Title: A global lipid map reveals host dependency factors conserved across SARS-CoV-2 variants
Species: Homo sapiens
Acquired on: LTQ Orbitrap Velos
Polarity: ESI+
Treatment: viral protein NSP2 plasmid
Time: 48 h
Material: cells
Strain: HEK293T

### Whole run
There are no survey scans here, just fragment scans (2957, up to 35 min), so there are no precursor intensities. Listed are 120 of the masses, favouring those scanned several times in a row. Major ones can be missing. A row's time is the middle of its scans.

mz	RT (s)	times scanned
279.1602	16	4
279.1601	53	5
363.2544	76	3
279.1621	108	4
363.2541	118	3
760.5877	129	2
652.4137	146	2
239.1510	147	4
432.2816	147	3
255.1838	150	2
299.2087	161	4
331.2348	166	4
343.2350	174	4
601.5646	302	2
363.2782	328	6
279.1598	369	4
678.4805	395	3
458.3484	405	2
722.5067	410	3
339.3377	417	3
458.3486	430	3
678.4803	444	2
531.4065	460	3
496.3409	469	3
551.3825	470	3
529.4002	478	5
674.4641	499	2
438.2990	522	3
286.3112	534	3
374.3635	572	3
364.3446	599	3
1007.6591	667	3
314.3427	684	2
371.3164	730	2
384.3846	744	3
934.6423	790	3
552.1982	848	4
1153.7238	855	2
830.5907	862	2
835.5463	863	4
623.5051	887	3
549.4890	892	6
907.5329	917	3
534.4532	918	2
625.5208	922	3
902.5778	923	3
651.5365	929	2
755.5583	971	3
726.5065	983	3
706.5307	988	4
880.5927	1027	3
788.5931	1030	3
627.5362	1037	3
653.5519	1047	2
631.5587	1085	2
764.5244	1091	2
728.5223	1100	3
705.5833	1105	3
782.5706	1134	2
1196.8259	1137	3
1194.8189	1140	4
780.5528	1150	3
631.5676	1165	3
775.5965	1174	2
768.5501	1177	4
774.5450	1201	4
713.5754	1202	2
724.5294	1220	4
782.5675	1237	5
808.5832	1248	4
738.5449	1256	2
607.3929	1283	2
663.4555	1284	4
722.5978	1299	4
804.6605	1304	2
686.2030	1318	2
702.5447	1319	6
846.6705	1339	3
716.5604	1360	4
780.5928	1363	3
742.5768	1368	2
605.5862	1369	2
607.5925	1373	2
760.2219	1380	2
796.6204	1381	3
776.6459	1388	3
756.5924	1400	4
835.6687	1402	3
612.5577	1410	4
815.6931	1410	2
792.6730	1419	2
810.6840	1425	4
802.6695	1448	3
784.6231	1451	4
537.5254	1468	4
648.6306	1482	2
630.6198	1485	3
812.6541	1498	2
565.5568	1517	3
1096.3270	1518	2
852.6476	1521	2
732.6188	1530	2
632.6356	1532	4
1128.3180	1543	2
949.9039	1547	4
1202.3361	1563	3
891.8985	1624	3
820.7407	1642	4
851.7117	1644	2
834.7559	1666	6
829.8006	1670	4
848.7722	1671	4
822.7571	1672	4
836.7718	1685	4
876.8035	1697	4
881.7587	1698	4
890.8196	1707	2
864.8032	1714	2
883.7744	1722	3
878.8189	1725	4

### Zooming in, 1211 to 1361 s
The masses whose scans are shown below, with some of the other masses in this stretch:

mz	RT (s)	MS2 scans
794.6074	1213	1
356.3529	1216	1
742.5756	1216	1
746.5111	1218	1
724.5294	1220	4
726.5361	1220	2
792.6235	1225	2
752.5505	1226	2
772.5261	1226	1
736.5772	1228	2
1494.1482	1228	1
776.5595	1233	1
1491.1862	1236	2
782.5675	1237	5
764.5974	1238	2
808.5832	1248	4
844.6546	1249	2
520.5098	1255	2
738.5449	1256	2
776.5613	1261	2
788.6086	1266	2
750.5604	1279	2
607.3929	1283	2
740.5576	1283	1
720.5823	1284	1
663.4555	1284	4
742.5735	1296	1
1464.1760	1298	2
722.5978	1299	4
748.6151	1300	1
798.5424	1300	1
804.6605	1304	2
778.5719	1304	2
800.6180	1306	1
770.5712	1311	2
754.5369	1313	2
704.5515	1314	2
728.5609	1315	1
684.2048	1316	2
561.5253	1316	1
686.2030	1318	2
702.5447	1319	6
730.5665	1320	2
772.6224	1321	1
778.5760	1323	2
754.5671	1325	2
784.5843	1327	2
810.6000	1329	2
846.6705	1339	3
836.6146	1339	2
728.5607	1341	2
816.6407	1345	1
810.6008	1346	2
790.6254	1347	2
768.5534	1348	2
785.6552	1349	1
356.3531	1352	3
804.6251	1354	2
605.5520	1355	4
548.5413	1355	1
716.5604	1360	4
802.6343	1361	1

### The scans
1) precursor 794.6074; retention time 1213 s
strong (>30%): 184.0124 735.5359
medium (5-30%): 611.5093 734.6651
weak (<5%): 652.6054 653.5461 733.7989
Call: Best ion formula, uncertain: C46H85NO7P+.

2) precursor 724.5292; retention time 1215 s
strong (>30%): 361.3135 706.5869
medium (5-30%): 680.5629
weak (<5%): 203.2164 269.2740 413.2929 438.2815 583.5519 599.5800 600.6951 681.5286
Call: Composition C41H75NO7P+; not identified further. This scan alone may not settle the call.

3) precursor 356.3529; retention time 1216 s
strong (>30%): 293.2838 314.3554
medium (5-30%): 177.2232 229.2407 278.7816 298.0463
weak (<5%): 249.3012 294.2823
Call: Best ion formula, uncertain: C22H46NO2+.

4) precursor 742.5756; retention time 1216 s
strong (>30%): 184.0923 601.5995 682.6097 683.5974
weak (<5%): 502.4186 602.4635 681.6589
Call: Best ion formula, uncertain: C42H81NO7P+. This scan alone may not settle the call. Much of the strong signal is not assigned to this ion.

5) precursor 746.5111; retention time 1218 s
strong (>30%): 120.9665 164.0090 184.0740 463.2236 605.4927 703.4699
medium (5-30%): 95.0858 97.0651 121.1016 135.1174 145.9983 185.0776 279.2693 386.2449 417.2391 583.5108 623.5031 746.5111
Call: Best ion formula, uncertain: C41H74NNaO7P+. (p = 0.71). Likely class: Glycerophospholipids. This scan alone may not settle the call.
Peak assignments: 746.5111 precursor | 703.4699 C39H69NaO7P+ (loss of C2H5N) | 583.5108 C39H67O3+ | 463.2236 C23H37NaO6P+ | 417.2391 C19H39NaO6P+ | 386.2449 C18H38NNaO4P+ | 279.2693 C19H35O+ | 164.0090 C2H8NNaO4P+ | 145.9983 C2H6NNaO3P+ | 135.1174 C10H15+ | 121.1016 C9H13+ | 97.0651 C6H9O+ | 95.0858 C7H11+

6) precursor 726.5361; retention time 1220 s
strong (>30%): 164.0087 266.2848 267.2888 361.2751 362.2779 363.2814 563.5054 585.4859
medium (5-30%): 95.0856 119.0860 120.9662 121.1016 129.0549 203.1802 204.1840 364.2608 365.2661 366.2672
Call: Best ion formula, uncertain: C41H75NO7P+. What was isolated is the M+2 isotope of that ion.

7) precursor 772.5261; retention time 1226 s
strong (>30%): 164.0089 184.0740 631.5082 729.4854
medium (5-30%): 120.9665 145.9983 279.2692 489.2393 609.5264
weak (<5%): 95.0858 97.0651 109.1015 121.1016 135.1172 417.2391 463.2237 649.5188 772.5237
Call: Best ion formula, uncertain: C43H76NNaO7P+. (p = 0.76). Likely class: Glycerophospholipids.
Peak assignments: 772.5237 precursor | 729.4854 C41H71NaO7P+ (loss of C2H5N) | 609.5264 C41H69O3+ | 489.2393 C25H39NaO6P+ | 463.2237 C23H37NaO6P+ | 279.2692 C19H35O+ | 164.0089 C2H8NNaO4P+ | 145.9983 C2H6NNaO3P+ | 95.0858 C7H11+

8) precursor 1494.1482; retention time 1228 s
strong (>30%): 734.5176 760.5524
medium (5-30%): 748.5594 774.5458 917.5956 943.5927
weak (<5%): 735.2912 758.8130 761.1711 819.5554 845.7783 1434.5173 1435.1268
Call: Best ion formula, uncertain: C80H164N2NaO16P2+. Another ion of the same compound would help confirm this. Much of the strong signal is not assigned to this ion.

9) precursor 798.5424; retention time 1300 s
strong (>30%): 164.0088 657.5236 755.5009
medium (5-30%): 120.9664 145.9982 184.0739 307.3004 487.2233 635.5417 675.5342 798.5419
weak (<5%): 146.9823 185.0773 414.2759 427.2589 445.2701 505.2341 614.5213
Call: Composition C45H78NNaO7P+; not identified further. (p = 0.92). Likely class: Glycerophospholipids.
Peak assignments: 798.5419 precursor | 755.5009 C43H73NaO7P+ (loss of C2H5N) | 657.5236 C43H70NaO3+ | 635.5417 C43H71O3+ | 487.2233 C25H37NaO6P+ | 307.3004 C21H39O+ | 164.0088 C2H8NNaO4P+ | 145.9982 C2H6NNaO3P+

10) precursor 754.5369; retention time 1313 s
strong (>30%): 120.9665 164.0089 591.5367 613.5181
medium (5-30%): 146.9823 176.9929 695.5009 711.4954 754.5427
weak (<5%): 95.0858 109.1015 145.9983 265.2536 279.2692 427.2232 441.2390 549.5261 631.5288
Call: Likely formula C40H78NO8P ([M+Na]+, ion C40H78NNaO8P+). (p = 0.94). Likely class: Glycerophospholipids.
Peak assignments: 754.5427 precursor | 711.4954 C38H73NaO8P+ (loss of C2H5N) | 695.5009 C38H73NaO7P+ (loss of C2H5NO) | 613.5181 C38H70NaO4+ | 591.5367 C38H71O4+ | 549.5261 C36H69O3+ | 441.2390 C21H39NaO6P+ | 176.9929 C3H7NaO5P+ | 164.0089 C2H8NNaO4P+ | 146.9823 C2H5NaO4P+ | 145.9983 C2H6NNaO3P+

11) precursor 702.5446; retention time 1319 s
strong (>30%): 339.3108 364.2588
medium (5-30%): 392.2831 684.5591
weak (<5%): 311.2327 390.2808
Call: Composition C39H77NO7P+; not identified further. This scan alone may not settle the call.

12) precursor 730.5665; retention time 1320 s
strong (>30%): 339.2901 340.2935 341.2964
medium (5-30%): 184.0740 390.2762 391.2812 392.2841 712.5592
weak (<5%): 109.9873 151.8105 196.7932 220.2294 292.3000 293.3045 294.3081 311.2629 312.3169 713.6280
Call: Best ion formula, uncertain: C41H79NO7P+. What was isolated is the M+2 isotope of that ion.

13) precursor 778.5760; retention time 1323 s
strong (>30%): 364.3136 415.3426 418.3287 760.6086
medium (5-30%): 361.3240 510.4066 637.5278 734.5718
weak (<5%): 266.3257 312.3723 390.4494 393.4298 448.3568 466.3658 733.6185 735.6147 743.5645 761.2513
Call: Composition C45H81NO7P+; not identified further. This scan alone may not settle the call.

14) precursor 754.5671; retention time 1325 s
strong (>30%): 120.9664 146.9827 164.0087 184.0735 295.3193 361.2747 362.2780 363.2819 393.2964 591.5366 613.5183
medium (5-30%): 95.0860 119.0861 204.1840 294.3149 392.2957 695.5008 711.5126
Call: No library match. No confident formula. Fragments with one fitting formula: 119.0861 C9H11+, 95.0860 C7H11+.

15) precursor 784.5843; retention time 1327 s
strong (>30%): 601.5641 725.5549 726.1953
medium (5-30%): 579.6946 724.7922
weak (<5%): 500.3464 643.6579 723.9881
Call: Best ion formula, uncertain: C42H84NNaO8P+. This scan alone may not settle the call.

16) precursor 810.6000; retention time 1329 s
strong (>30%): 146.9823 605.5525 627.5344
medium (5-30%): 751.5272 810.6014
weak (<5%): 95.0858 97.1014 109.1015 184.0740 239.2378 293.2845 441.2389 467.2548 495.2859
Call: Composition C44H86NNaO8P+; not identified further. This scan alone may not settle the call. (p = 0.92).
Peak assignments: 810.6014 precursor | 751.5272 C41H77NaO8P+ (loss of C3H9N) | 627.5344 C39H72NaO4+ | 605.5525 C39H73O4+ | 146.9823 C2H5NaO4P+

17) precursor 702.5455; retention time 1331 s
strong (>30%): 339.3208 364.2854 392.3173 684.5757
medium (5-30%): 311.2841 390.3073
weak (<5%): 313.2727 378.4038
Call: A weak lead: PE 34:0, C39H78NO8P, [M+H-H2O]+. (p = 0.65).
Peak assignments: 392.3173 C24H42NO3+ | 364.2854 C22H38NO3+

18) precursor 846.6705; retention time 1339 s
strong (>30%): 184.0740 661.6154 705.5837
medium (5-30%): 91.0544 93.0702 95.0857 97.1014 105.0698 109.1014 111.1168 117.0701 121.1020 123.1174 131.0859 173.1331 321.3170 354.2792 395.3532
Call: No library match. No confident formula. Fragments with one fitting formula: 173.1331 C13H17+, 131.0859 C10H11+, 123.1174 C9H15+, 121.1020 C9H13+, 117.0701 C9H9+, 111.1168 C8H15+, 109.1014 C8H13+, 105.0698 C8H9+, 97.1014 C7H13+, 95.0857 C7H11+, 93.0702 C7H9+, 91.0544 C7H7+.

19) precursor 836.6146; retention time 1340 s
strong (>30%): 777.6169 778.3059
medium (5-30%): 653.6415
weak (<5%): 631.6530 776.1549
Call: Likely formula C46H88NO8P ([M+Na]+, ion C46H88NNaO8P+). (p = 0.82). Likely class: Glycerophospholipids. This scan alone may not settle the call.
Peak assignments: 777.6169 C45H87NaO6P+ (loss of CHNO2)

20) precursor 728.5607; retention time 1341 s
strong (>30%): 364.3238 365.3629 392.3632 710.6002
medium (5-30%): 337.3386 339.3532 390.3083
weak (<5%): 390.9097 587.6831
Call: Best ion formula, uncertain: C41H79NO7P+. This scan alone may not settle the call.

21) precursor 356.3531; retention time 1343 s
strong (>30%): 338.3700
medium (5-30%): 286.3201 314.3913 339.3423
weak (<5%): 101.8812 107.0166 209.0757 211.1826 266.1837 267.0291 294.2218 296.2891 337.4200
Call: Best ion formula, uncertain: C22H46NO2+. Much of the strong signal is not assigned to this ion.

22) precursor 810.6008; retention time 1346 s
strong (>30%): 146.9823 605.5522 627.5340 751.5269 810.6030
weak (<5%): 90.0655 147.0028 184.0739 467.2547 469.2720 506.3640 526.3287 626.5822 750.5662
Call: Probably PC 36:1, C44H86NO8P, as [M+Na]+. This scan alone may not settle the call. (p = 0.76).
Peak assignments: 810.6030 precursor | 751.5269 C41H77NaO8P+ (loss of C3H9N) | 627.5340 C39H72NaO4+ | 605.5522 C39H73O4+ | 146.9823 C2H5NaO4P+

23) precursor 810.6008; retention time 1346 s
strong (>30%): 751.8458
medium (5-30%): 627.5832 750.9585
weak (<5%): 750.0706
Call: Best ion formula, uncertain: C44H86NNaO8P+. This scan alone may not settle the call. Much of the strong signal is not assigned to this ion.

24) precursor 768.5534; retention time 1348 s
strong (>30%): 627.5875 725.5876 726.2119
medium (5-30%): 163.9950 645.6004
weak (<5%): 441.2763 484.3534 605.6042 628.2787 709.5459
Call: Best ion formula, uncertain: C41H80NNaO8P+. This scan alone may not settle the call. Much of the strong signal is not assigned to this ion.

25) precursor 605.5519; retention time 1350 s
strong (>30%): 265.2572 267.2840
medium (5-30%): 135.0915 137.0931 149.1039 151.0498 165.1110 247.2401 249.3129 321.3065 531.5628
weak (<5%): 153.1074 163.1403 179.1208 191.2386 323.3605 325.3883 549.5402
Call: Best ion formula, uncertain: C39H73O4+. Much of the strong signal is not assigned to this ion.

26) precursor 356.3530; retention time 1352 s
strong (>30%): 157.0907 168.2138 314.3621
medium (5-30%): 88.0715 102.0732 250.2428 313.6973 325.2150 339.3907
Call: Best ion formula, uncertain: C22H46NO2+.

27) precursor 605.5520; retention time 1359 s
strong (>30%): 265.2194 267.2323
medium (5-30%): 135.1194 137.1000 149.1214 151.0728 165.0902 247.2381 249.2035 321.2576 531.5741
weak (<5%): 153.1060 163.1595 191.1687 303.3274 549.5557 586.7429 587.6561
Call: Best ion formula, uncertain: C39H73O4+. Much of the strong signal is not assigned to this ion.

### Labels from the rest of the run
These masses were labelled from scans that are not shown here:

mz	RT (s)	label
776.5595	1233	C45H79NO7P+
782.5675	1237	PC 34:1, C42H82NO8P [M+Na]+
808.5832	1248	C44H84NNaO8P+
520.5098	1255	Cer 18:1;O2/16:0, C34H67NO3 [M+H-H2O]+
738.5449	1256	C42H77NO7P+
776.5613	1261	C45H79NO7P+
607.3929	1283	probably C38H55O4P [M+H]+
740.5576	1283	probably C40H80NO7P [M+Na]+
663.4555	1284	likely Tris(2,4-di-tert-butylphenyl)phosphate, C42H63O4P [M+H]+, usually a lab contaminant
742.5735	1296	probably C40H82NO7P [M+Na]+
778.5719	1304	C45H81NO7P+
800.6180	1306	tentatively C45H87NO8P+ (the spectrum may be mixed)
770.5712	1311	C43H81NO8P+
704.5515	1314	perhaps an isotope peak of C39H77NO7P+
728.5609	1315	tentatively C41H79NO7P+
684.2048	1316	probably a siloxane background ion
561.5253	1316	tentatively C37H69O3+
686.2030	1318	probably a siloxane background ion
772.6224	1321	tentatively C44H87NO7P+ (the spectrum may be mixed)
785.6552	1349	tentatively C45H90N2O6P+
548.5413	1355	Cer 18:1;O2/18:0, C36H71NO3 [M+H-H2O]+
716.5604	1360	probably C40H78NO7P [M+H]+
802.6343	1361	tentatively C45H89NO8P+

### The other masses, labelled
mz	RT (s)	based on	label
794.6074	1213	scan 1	tentatively C46H85NO7P+
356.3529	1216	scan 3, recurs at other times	tentatively C22H46NO2+ (perhaps background, or a peak's tail)
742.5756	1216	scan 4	tentatively C42H81NO7P+ (the spectrum may be mixed)
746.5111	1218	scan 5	tentatively C41H74NNaO7P+
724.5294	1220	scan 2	probably C41H75NO7P+
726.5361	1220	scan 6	perhaps an isotope peak of C41H75NO7P+
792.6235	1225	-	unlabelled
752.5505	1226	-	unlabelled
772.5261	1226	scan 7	tentatively C43H76NNaO7P+
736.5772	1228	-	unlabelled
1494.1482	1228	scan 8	tentatively C80H164N2NaO16P2+ (the spectrum may be mixed)
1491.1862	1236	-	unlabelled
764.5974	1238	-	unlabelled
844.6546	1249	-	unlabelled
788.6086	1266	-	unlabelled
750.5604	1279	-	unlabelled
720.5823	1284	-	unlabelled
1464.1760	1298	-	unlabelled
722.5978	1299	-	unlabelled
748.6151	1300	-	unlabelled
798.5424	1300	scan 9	C45H78NNaO7P+
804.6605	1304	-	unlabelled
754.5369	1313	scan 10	probably C40H78NO8P [M+Na]+
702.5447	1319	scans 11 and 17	tentatively PE 34:0, C39H78NO8P [M+H-H2O]+
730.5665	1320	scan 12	perhaps an isotope peak of C41H79NO7P+
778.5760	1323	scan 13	probably C45H81NO7P+
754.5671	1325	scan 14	unlabelled
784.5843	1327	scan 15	tentatively C42H84NNaO8P+
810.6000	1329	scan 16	probably C44H86NNaO8P+
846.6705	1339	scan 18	unlabelled
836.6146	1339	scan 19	probably C46H88NO8P [M+Na]+
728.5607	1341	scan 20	tentatively C41H79NO7P+
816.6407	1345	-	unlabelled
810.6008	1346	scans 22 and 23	likely PC 36:1, C44H86NO8P [M+Na]+
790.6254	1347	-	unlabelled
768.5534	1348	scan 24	tentatively C41H80NNaO8P+ (the spectrum may be mixed)
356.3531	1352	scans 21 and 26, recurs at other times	tentatively C22H46NO2+ (the spectrum may be mixed) (perhaps background, or a peak's tail)
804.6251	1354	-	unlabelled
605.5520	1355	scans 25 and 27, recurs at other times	tentatively C39H73O4+ (the spectrum may be mixed) (perhaps background, or a peak's tail)